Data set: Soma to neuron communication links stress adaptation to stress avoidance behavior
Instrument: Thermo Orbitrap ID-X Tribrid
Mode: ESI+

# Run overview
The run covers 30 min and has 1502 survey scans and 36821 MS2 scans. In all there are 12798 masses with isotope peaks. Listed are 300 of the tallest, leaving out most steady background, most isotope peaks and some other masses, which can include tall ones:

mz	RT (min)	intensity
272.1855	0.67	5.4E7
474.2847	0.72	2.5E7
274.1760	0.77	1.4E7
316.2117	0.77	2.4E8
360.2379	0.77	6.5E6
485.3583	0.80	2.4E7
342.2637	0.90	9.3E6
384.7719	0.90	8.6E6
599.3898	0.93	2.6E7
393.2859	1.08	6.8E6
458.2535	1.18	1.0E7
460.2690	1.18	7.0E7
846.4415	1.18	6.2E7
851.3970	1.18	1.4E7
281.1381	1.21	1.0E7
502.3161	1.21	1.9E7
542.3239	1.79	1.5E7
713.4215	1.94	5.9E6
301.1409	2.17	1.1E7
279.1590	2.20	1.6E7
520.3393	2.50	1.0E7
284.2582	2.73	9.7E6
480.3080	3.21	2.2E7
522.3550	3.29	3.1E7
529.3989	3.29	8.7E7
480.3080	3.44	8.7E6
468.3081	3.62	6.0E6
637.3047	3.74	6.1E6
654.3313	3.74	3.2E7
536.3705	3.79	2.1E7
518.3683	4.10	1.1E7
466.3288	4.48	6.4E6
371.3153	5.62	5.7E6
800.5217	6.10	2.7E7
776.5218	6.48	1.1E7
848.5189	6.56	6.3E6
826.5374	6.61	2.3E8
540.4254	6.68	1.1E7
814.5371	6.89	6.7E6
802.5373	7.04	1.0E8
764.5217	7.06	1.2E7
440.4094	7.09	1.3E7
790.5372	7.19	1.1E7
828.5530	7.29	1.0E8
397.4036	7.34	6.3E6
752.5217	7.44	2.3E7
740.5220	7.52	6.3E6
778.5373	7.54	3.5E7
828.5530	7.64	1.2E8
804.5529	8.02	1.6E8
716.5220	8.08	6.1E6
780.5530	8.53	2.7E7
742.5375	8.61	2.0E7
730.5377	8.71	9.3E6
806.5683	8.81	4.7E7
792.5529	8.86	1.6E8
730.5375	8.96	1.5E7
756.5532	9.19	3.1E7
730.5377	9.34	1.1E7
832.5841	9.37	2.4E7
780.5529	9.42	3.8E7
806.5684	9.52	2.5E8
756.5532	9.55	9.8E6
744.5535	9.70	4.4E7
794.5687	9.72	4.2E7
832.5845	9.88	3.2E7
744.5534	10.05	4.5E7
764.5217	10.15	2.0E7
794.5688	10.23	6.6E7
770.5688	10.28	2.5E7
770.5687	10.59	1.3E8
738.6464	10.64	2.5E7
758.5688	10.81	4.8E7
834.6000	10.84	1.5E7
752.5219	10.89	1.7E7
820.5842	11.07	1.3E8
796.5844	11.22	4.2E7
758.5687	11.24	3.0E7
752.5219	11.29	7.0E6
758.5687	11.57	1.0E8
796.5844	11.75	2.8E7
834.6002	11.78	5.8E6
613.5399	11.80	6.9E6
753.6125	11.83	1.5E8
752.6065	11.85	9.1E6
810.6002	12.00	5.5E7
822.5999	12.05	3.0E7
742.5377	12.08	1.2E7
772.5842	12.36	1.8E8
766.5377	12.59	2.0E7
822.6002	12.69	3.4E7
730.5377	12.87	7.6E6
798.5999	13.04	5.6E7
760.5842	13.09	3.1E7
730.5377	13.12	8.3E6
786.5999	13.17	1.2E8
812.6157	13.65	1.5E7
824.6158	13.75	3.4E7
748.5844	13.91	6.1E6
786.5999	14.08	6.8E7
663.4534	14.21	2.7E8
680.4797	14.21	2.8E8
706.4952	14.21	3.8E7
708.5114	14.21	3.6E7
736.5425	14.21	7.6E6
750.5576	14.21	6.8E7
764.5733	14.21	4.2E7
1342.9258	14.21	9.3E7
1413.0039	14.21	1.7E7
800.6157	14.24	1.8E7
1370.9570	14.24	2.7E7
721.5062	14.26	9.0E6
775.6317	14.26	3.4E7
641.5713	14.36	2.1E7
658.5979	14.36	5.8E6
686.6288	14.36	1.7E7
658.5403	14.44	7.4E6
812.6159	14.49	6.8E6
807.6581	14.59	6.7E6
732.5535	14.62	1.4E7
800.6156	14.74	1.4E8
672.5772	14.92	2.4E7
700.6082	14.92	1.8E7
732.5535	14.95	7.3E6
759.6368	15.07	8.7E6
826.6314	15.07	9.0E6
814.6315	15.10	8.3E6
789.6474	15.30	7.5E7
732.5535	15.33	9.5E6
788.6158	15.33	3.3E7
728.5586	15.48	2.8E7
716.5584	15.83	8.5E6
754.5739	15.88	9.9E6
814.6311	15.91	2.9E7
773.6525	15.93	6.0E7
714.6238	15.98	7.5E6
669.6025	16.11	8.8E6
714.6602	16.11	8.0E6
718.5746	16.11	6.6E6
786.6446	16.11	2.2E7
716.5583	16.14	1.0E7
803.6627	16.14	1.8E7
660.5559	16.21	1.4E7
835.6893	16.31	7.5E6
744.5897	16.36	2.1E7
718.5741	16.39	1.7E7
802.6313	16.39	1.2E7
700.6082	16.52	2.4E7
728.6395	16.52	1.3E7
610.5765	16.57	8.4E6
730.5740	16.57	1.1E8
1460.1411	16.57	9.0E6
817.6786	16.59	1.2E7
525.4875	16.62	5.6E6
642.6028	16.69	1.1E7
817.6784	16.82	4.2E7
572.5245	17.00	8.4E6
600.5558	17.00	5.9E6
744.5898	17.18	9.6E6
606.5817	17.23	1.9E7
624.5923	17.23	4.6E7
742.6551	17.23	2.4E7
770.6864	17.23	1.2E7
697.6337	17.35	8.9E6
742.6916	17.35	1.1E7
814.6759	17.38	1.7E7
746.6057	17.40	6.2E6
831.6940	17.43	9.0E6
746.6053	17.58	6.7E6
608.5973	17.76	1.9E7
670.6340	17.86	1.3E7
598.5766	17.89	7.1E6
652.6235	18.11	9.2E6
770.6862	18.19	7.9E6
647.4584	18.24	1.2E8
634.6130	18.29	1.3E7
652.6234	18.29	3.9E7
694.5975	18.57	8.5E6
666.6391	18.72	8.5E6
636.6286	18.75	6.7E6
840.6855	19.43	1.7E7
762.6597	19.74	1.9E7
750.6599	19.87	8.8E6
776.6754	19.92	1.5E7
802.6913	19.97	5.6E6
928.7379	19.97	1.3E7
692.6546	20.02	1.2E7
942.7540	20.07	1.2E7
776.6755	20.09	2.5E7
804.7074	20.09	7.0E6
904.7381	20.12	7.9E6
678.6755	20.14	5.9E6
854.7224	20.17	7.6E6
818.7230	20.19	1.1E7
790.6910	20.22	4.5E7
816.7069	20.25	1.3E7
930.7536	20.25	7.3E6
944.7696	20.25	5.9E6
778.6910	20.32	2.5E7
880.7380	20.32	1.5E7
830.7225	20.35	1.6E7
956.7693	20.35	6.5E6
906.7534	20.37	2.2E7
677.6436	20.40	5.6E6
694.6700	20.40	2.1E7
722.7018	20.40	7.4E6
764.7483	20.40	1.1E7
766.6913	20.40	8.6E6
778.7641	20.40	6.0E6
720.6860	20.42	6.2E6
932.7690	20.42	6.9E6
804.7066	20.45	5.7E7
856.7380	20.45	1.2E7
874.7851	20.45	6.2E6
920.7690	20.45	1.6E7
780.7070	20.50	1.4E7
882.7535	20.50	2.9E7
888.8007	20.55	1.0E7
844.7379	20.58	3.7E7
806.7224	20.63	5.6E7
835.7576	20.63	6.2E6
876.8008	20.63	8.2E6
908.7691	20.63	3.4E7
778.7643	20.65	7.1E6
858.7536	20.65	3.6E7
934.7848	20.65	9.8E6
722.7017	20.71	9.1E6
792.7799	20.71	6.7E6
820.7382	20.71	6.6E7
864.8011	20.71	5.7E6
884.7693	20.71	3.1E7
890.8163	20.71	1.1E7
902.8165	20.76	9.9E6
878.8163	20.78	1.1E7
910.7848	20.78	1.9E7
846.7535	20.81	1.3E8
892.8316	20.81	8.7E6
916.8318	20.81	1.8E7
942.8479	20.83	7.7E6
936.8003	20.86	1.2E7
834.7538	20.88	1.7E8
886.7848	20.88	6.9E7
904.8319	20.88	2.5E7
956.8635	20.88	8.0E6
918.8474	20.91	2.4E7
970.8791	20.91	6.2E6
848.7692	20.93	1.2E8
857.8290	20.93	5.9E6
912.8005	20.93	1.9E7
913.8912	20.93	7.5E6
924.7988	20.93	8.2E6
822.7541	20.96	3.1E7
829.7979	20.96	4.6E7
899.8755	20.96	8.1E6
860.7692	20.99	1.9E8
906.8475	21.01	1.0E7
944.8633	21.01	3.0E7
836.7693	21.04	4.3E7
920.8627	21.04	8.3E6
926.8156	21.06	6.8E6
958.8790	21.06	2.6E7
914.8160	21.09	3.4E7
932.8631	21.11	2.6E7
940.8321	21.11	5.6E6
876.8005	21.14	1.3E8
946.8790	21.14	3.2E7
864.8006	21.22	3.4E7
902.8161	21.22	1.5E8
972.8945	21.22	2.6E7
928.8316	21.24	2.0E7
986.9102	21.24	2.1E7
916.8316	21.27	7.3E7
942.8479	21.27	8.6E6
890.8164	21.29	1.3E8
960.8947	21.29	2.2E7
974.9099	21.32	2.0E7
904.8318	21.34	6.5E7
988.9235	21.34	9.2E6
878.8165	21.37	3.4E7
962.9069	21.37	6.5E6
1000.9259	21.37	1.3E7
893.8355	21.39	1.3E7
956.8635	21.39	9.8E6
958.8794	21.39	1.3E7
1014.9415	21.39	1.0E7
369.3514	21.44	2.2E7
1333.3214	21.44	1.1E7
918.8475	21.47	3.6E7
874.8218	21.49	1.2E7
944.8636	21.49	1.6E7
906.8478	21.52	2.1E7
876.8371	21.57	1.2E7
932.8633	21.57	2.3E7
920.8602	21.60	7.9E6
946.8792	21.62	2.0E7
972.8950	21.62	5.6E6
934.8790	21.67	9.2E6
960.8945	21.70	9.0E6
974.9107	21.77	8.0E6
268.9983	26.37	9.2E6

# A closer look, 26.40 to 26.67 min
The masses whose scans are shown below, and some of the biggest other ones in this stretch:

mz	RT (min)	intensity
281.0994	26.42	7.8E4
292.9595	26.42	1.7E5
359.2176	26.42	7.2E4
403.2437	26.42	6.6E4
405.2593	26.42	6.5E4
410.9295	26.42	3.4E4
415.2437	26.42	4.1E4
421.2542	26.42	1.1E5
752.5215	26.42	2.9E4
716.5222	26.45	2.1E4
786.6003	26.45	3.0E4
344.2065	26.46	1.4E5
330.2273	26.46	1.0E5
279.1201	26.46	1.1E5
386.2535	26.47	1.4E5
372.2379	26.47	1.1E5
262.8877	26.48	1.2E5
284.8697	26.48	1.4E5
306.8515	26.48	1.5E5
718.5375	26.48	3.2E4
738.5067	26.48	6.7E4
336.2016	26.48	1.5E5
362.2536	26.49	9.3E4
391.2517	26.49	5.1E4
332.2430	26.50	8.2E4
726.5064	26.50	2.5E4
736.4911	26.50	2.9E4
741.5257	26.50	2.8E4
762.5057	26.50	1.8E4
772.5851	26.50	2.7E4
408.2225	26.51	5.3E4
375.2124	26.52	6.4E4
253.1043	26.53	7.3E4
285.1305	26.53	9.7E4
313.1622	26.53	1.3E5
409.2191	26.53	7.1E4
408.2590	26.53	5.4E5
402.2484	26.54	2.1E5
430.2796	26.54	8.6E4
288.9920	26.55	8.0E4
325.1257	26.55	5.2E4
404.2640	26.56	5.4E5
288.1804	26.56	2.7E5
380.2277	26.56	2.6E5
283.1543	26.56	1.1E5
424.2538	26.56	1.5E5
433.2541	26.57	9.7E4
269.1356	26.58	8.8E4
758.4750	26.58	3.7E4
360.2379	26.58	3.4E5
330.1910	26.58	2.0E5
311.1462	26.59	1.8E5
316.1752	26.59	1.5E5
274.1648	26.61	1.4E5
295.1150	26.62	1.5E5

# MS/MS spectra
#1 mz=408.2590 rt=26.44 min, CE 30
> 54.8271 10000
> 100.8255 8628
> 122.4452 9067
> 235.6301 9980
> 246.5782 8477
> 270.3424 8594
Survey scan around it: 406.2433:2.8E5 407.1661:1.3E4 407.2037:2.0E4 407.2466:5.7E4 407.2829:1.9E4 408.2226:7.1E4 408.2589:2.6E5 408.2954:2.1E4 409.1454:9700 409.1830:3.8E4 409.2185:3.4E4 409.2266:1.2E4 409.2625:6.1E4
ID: Ion formula C19H38NO8+; adduct and structure open. This scan alone may not settle the call. Some main peaks are unassigned, so the spectrum may be mixed.

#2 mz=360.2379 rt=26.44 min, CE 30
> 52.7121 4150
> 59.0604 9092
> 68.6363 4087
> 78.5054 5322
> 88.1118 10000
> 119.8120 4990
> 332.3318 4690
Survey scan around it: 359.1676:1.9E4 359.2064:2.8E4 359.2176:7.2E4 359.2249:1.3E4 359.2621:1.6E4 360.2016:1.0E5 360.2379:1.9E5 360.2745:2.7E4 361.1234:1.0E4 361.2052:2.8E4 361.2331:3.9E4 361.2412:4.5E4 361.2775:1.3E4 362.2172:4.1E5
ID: Best ion formula, uncertain: C18H34NO6+. This scan alone may not settle the call. Some main peaks are unassigned, so the spectrum may be mixed.

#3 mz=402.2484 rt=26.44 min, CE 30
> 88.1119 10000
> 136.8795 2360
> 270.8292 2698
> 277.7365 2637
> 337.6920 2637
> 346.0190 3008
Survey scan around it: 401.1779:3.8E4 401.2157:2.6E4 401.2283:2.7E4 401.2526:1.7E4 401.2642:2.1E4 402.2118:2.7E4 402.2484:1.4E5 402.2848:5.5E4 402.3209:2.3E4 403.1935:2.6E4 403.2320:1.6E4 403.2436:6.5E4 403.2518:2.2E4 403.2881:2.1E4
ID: Best ion formula, uncertain: C20H36NO7+. Another ion of the same compound would help confirm this. Some main peaks are unassigned, so the spectrum may be mixed.

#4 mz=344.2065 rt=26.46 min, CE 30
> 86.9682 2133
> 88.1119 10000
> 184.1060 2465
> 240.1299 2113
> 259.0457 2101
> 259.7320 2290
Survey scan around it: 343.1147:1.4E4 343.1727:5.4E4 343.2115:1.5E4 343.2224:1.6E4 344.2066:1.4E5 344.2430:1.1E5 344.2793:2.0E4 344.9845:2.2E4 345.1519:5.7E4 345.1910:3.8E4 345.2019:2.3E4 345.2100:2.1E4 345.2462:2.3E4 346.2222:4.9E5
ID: Formula candidates: C17H30NO6+ 0.09. Small ions: 88.1119 C5H14N+. The spectrum may be mixed.

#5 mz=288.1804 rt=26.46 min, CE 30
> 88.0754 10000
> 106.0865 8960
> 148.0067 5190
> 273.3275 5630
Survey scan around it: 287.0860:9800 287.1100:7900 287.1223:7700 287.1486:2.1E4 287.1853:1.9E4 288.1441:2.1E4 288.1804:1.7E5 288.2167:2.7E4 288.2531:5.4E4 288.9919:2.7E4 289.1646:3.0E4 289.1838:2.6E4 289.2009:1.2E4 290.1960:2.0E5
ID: Best ion formula, uncertain: C14H26NO5+. Estimated probability 0.89.
Peak formulas, by exact mass: 88.0754 C4H10NO+; 106.0865 C4H12NO2+

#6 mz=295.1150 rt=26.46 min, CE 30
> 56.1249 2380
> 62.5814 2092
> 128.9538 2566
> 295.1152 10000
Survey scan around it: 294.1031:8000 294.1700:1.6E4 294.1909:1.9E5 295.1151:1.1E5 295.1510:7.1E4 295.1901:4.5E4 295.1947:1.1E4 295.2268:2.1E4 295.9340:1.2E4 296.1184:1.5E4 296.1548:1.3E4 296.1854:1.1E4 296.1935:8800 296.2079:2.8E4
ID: Best ion formula, uncertain: C13H20NaO6+. Another ion of the same compound would help confirm this. The spectrum may be mixed.

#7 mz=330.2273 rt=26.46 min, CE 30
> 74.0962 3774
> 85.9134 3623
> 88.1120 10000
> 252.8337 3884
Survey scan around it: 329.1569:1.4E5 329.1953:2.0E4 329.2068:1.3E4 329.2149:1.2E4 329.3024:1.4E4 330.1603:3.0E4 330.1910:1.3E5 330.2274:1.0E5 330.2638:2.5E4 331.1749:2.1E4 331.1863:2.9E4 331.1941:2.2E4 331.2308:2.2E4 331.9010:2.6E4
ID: Best ion formula, uncertain: C17H32NO5+. Estimated probability 0.89. The spectrum may be mixed.
Possible structures for C17H28O5 [M+NH4]+ (probability): Arteether, CCOC1OC2OC3(C)CCC4C(C)CCC(C1C)C24OO3, p=26%; other, p=74%
Peak formulas, by exact mass: 74.0962 C4H12N+; 88.1120 C5H14N+

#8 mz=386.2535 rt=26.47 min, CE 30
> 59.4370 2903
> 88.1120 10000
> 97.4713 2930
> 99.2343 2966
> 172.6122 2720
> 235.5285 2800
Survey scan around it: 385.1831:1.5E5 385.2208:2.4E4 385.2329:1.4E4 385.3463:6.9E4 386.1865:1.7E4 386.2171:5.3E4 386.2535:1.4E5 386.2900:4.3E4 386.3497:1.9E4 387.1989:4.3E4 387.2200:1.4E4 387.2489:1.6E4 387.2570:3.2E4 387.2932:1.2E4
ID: Best ion formula, uncertain: C20H36NO6+. This scan alone may not settle the call. Some main peaks are unassigned, so the spectrum may be mixed. The spectrum may be mixed.

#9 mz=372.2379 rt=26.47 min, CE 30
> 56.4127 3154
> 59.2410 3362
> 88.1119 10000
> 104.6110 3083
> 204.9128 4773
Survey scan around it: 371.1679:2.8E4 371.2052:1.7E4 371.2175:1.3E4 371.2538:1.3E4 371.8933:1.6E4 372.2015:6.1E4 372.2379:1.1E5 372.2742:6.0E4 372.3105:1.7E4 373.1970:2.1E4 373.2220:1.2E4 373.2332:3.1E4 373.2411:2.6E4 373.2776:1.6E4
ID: Best ion formula, uncertain: C19H34NO6+. Another ion of the same compound would help confirm this. Some main peaks are unassigned, so the spectrum may be mixed. The spectrum may be mixed.

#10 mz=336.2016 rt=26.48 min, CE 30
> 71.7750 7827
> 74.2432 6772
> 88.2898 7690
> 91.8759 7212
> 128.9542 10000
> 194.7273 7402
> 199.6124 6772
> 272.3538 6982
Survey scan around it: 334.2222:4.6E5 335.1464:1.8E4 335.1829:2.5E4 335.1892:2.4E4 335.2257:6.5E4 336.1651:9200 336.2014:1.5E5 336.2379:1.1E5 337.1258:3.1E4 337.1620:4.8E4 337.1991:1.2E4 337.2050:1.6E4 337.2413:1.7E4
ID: Ion formula C15H30NO7+; adduct and structure open. Another ion of the same compound would help confirm this. Some main peaks are unassigned, so the spectrum may be mixed.

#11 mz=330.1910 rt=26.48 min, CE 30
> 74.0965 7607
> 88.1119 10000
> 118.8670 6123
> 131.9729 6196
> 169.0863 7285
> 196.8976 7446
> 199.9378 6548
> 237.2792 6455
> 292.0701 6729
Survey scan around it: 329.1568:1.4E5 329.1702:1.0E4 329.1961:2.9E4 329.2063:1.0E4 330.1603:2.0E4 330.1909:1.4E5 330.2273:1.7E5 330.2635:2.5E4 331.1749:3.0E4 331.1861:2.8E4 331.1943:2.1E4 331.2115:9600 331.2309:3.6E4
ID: Best ion formula, uncertain: C16H28NO6+. Some main peaks are unassigned, so the spectrum may be mixed. The spectrum may be mixed.

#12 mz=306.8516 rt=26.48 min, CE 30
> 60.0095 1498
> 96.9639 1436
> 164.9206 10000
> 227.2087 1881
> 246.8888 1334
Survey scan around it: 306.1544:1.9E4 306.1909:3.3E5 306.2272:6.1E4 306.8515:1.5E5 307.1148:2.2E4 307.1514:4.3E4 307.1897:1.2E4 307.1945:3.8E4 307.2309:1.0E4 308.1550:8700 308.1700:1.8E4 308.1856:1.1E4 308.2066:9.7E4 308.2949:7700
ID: Reads as inorganic or metal-containing ion. Estimated probability 0.65. The spectrum may be mixed.

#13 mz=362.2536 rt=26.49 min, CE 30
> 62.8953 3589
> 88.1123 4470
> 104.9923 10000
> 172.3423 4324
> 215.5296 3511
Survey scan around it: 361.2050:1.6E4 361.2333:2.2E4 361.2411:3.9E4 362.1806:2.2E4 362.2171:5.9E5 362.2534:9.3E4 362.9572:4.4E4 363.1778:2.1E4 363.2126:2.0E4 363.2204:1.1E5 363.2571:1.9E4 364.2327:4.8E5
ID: Best ion formula, uncertain: C18H36NO6+. Another ion of the same compound would help confirm this. Some main peaks are unassigned, so the spectrum may be mixed. The spectrum may be mixed.

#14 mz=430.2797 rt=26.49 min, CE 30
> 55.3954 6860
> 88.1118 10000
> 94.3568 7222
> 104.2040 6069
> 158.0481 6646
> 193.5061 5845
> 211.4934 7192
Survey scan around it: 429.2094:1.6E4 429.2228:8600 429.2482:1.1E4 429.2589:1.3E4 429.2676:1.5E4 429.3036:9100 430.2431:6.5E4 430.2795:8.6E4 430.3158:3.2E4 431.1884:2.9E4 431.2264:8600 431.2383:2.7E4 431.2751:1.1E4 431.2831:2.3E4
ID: Best ion formula, uncertain: C22H40NO7+. Another ion of the same compound would help confirm this. Some main peaks are unassigned, so the spectrum may be mixed. The spectrum may be mixed.

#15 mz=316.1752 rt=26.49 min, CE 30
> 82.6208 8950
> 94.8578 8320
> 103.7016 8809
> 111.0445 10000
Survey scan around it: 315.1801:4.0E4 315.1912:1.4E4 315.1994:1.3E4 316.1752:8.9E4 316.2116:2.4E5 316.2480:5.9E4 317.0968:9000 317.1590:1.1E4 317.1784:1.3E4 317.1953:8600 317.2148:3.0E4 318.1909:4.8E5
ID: Best ion formula, uncertain: C15H26NO6+. This scan alone may not settle the call. Some main peaks are unassigned, so the spectrum may be mixed. The spectrum may be mixed.

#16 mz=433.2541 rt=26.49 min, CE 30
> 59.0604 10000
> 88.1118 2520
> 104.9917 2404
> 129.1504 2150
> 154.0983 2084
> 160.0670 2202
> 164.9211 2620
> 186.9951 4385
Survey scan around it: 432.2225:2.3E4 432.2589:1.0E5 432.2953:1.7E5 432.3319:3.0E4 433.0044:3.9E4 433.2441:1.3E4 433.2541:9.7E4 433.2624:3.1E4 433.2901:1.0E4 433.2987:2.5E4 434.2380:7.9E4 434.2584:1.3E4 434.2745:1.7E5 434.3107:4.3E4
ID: Small ions: 88.1118 C5H14N+, 59.0604 C2H7N2+. The spectrum may be mixed.

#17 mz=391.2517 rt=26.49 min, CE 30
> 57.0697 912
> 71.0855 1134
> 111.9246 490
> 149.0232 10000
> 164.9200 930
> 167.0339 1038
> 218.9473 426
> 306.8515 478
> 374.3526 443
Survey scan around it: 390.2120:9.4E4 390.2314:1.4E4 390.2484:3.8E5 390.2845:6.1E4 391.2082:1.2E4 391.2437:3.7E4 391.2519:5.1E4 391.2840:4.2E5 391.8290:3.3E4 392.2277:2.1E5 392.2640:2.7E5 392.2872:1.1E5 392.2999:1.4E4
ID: Best ion formula, uncertain: C19H36NO7+. What was isolated is the M+1 isotope of that ion. Estimated probability 0.77. The spectrum may be mixed.

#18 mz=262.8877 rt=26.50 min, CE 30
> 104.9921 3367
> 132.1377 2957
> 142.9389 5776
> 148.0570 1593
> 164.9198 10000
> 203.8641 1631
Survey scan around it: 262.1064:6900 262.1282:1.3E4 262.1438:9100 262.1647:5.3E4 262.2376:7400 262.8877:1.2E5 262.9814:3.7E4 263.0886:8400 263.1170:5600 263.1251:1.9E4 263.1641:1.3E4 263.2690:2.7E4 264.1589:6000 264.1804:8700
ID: Reads as inorganic or metal-containing ion. Estimated probability 0.80. The spectrum may be mixed.

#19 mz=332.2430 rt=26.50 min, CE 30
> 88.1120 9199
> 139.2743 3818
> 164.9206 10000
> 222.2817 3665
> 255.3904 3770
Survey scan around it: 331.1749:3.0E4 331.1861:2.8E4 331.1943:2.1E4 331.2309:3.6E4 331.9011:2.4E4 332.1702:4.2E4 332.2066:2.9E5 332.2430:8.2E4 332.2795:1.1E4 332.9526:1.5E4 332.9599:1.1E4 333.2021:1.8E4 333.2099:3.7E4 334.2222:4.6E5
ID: Best ion formula, uncertain: C17H34NO5+. This scan alone may not settle the call. Some main peaks are unassigned, so the spectrum may be mixed. The spectrum may be mixed.

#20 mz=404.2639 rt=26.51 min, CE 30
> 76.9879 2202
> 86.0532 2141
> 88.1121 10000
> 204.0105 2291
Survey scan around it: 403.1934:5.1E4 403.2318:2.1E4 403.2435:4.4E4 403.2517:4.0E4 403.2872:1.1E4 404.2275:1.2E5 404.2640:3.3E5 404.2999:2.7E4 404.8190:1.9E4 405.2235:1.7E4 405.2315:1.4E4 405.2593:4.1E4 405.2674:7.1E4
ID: Best ion formula, uncertain: C20H38NO7+. Another ion of the same compound would help confirm this. Estimated probability 0.76.
Peak formulas, by exact mass: 88.1121 C5H14N+

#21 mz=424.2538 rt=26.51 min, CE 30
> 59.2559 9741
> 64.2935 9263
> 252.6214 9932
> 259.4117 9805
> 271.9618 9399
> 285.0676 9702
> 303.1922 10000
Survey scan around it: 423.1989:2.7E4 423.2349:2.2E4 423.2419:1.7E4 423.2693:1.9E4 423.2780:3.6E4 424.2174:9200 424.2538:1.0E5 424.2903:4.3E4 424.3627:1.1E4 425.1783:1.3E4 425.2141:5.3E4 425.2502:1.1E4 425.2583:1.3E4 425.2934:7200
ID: Best ion formula, uncertain: C19H38NO9+. Another ion of the same compound would help confirm this. Some main peaks are unassigned, so the spectrum may be mixed.

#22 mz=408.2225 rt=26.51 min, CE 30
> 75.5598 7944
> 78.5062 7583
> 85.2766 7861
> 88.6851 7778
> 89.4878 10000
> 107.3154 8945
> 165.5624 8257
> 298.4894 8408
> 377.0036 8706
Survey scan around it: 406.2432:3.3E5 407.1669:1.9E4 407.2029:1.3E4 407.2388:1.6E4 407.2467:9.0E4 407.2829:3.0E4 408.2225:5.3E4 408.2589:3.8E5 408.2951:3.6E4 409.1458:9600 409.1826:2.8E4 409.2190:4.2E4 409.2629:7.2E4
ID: Best ion formula, uncertain: C18H34NO9+. Another ion of the same compound would help confirm this. Some main peaks are unassigned, so the spectrum may be mixed. The spectrum may be mixed.

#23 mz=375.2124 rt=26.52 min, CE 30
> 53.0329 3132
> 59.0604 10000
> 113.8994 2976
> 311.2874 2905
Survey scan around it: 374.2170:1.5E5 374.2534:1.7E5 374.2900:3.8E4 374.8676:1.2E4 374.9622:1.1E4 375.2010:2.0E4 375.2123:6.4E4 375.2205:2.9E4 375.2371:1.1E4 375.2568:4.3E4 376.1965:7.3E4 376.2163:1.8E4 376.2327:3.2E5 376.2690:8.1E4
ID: Best ion formula, uncertain: C17H31N2O7+. Another ion of the same compound would help confirm this. Estimated probability 0.75. The spectrum may be mixed.
Peak formulas, by exact mass: 59.0604 C2H7N2+

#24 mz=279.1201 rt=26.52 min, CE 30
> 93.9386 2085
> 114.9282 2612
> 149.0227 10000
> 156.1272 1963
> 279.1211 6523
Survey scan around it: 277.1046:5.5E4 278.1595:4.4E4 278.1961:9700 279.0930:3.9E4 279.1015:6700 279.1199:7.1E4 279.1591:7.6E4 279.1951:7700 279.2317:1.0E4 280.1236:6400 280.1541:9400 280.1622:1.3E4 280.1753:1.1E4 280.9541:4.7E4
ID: Ion C13H20NaO5+, likely [M+Na]+ of C13H20O5; structure open. Another ion of the same compound would help confirm this. Estimated probability 0.89. The spectrum may be mixed.
Peak formulas, by exact mass: 149.0227 C8H5O3+; 279.1211 precursor

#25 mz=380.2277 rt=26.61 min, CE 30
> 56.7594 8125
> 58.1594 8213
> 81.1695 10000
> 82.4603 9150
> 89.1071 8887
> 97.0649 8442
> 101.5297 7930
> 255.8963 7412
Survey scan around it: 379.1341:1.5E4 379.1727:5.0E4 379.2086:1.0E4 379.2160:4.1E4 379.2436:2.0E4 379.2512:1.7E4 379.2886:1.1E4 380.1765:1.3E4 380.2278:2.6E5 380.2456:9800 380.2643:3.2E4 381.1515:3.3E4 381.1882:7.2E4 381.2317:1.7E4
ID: Ion formula C17H34NO8+; adduct and structure open. This scan alone may not settle the call. Some main peaks are unassigned, so the spectrum may be mixed.

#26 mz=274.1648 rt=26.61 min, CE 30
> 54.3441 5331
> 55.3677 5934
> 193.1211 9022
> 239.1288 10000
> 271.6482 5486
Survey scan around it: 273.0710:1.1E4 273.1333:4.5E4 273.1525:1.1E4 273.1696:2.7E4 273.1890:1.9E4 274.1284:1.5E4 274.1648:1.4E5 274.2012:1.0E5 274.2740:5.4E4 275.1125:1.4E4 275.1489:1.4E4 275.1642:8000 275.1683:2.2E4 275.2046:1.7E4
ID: Ion formula C13H24NO5+; adduct and structure open. This scan alone may not settle the call. The spectrum may be mixed.

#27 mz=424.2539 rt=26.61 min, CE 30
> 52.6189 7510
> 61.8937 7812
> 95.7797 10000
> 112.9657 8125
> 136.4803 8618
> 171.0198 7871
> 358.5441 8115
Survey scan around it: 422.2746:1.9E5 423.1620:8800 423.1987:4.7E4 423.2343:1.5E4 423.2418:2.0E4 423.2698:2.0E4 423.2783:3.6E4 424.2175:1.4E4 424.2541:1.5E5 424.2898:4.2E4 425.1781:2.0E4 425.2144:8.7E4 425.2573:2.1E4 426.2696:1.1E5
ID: Best ion formula, uncertain: C19H38NO9+. Another ion of the same compound would help confirm this. Some main peaks are unassigned, so the spectrum may be mixed.

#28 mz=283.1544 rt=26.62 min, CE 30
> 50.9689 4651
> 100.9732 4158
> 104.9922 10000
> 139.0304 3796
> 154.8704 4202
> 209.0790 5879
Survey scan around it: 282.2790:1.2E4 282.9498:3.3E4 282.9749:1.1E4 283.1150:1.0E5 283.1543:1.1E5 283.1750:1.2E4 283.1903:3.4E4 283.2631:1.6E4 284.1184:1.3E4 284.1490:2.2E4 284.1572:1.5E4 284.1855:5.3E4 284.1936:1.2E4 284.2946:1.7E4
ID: Ion formula C15H23O5+; adduct and structure open. Possibly formed in the source. Some main peaks are unassigned, so the spectrum may be mixed. The spectrum may be mixed.

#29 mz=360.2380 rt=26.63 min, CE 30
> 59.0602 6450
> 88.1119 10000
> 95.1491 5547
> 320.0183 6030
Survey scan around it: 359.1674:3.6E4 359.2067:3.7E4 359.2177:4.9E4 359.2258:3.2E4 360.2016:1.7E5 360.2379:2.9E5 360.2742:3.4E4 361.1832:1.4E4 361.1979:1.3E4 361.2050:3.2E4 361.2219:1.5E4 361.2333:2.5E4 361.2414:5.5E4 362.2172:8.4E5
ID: Best ion formula, uncertain: C18H34NO6+. This scan alone may not settle the call. Some main peaks are unassigned, so the spectrum may be mixed.

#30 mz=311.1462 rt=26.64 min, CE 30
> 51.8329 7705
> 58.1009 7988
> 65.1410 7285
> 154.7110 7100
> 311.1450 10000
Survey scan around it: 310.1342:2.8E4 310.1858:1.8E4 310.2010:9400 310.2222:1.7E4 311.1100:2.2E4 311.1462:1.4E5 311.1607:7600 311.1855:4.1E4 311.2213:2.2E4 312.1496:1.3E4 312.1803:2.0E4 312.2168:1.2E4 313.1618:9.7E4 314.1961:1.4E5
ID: Best ion formula, uncertain: C14H24NaO6+. This scan alone may not settle the call. Some main peaks are unassigned, so the spectrum may be mixed.

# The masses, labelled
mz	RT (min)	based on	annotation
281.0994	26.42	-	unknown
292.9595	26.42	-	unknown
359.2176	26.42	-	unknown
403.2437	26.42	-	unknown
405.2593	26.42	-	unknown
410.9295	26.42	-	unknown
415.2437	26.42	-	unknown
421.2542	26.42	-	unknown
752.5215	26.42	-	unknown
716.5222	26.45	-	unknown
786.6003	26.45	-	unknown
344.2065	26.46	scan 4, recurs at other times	unknown (perhaps background, or a peak's tail)
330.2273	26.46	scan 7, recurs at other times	tentatively C17H32NO5+ (the spectrum may be mixed) (perhaps background, or a peak's tail)
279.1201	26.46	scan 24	probably C13H20O5 [M+Na]+ (the spectrum may be mixed)
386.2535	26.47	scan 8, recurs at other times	tentatively C20H36NO6+ (the spectrum may be mixed) (perhaps background, or a peak's tail)
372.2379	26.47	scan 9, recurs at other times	tentatively C19H34NO6+ (the spectrum may be mixed) (perhaps background, or a peak's tail)
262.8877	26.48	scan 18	probably an inorganic or metal-containing ion
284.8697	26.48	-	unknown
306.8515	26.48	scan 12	probably an inorganic or metal-containing ion
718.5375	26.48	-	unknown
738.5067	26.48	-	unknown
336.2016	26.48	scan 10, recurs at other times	probably C15H30NO7+ (the spectrum may be mixed) (perhaps background, or a peak's tail)
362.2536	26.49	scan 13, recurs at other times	tentatively C18H36NO6+ (the spectrum may be mixed) (perhaps background, or a peak's tail)
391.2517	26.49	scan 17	perhaps an isotope peak of C19H36NO7+
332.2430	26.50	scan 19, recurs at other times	tentatively C17H34NO5+ (the spectrum may be mixed) (perhaps background, or a peak's tail)
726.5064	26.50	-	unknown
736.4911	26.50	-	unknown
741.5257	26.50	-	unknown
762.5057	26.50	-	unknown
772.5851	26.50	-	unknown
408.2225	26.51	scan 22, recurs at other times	tentatively C18H34NO9+ (the spectrum may be mixed) (perhaps background, or a peak's tail)
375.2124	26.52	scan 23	tentatively C17H31N2O7+ (the spectrum may be mixed)
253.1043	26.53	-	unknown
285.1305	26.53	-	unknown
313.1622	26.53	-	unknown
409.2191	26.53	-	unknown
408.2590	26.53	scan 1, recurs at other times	probably C19H38NO8+ (the spectrum may be mixed) (perhaps background, or a peak's tail)
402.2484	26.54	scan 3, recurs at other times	tentatively C20H36NO7+ (the spectrum may be mixed) (perhaps background, or a peak's tail)
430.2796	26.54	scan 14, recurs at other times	tentatively C22H40NO7+ (the spectrum may be mixed) (perhaps background, or a peak's tail)
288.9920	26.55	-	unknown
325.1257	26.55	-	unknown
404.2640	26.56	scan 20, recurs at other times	tentatively C20H38NO7+ (perhaps background, or a peak's tail)
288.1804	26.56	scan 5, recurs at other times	tentatively C14H26NO5+ (perhaps background, or a peak's tail)
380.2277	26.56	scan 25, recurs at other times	probably C17H34NO8+ (the spectrum may be mixed) (perhaps background, or a peak's tail)
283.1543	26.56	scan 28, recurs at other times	probably C15H23O5+ (the spectrum may be mixed) (perhaps background, or a peak's tail)
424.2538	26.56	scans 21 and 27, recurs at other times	tentatively C19H38NO9+ (the spectrum may be mixed) (perhaps background, or a peak's tail)
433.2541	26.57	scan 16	unknown
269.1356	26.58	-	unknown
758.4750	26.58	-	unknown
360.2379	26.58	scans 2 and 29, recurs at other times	tentatively C18H34NO6+ (the spectrum may be mixed) (perhaps background, or a peak's tail)
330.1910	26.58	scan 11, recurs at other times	tentatively C16H28NO6+ (the spectrum may be mixed) (perhaps background, or a peak's tail)
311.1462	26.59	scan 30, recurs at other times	tentatively C14H24NaO6+ (the spectrum may be mixed) (perhaps background, or a peak's tail)
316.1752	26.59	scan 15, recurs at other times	tentatively C15H26NO6+ (the spectrum may be mixed) (perhaps background, or a peak's tail)
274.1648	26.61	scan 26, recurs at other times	probably C13H24NO5+ (the spectrum may be mixed) (perhaps background, or a peak's tail)
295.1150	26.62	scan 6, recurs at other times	tentatively C13H20NaO6+ (the spectrum may be mixed) (perhaps background, or a peak's tail)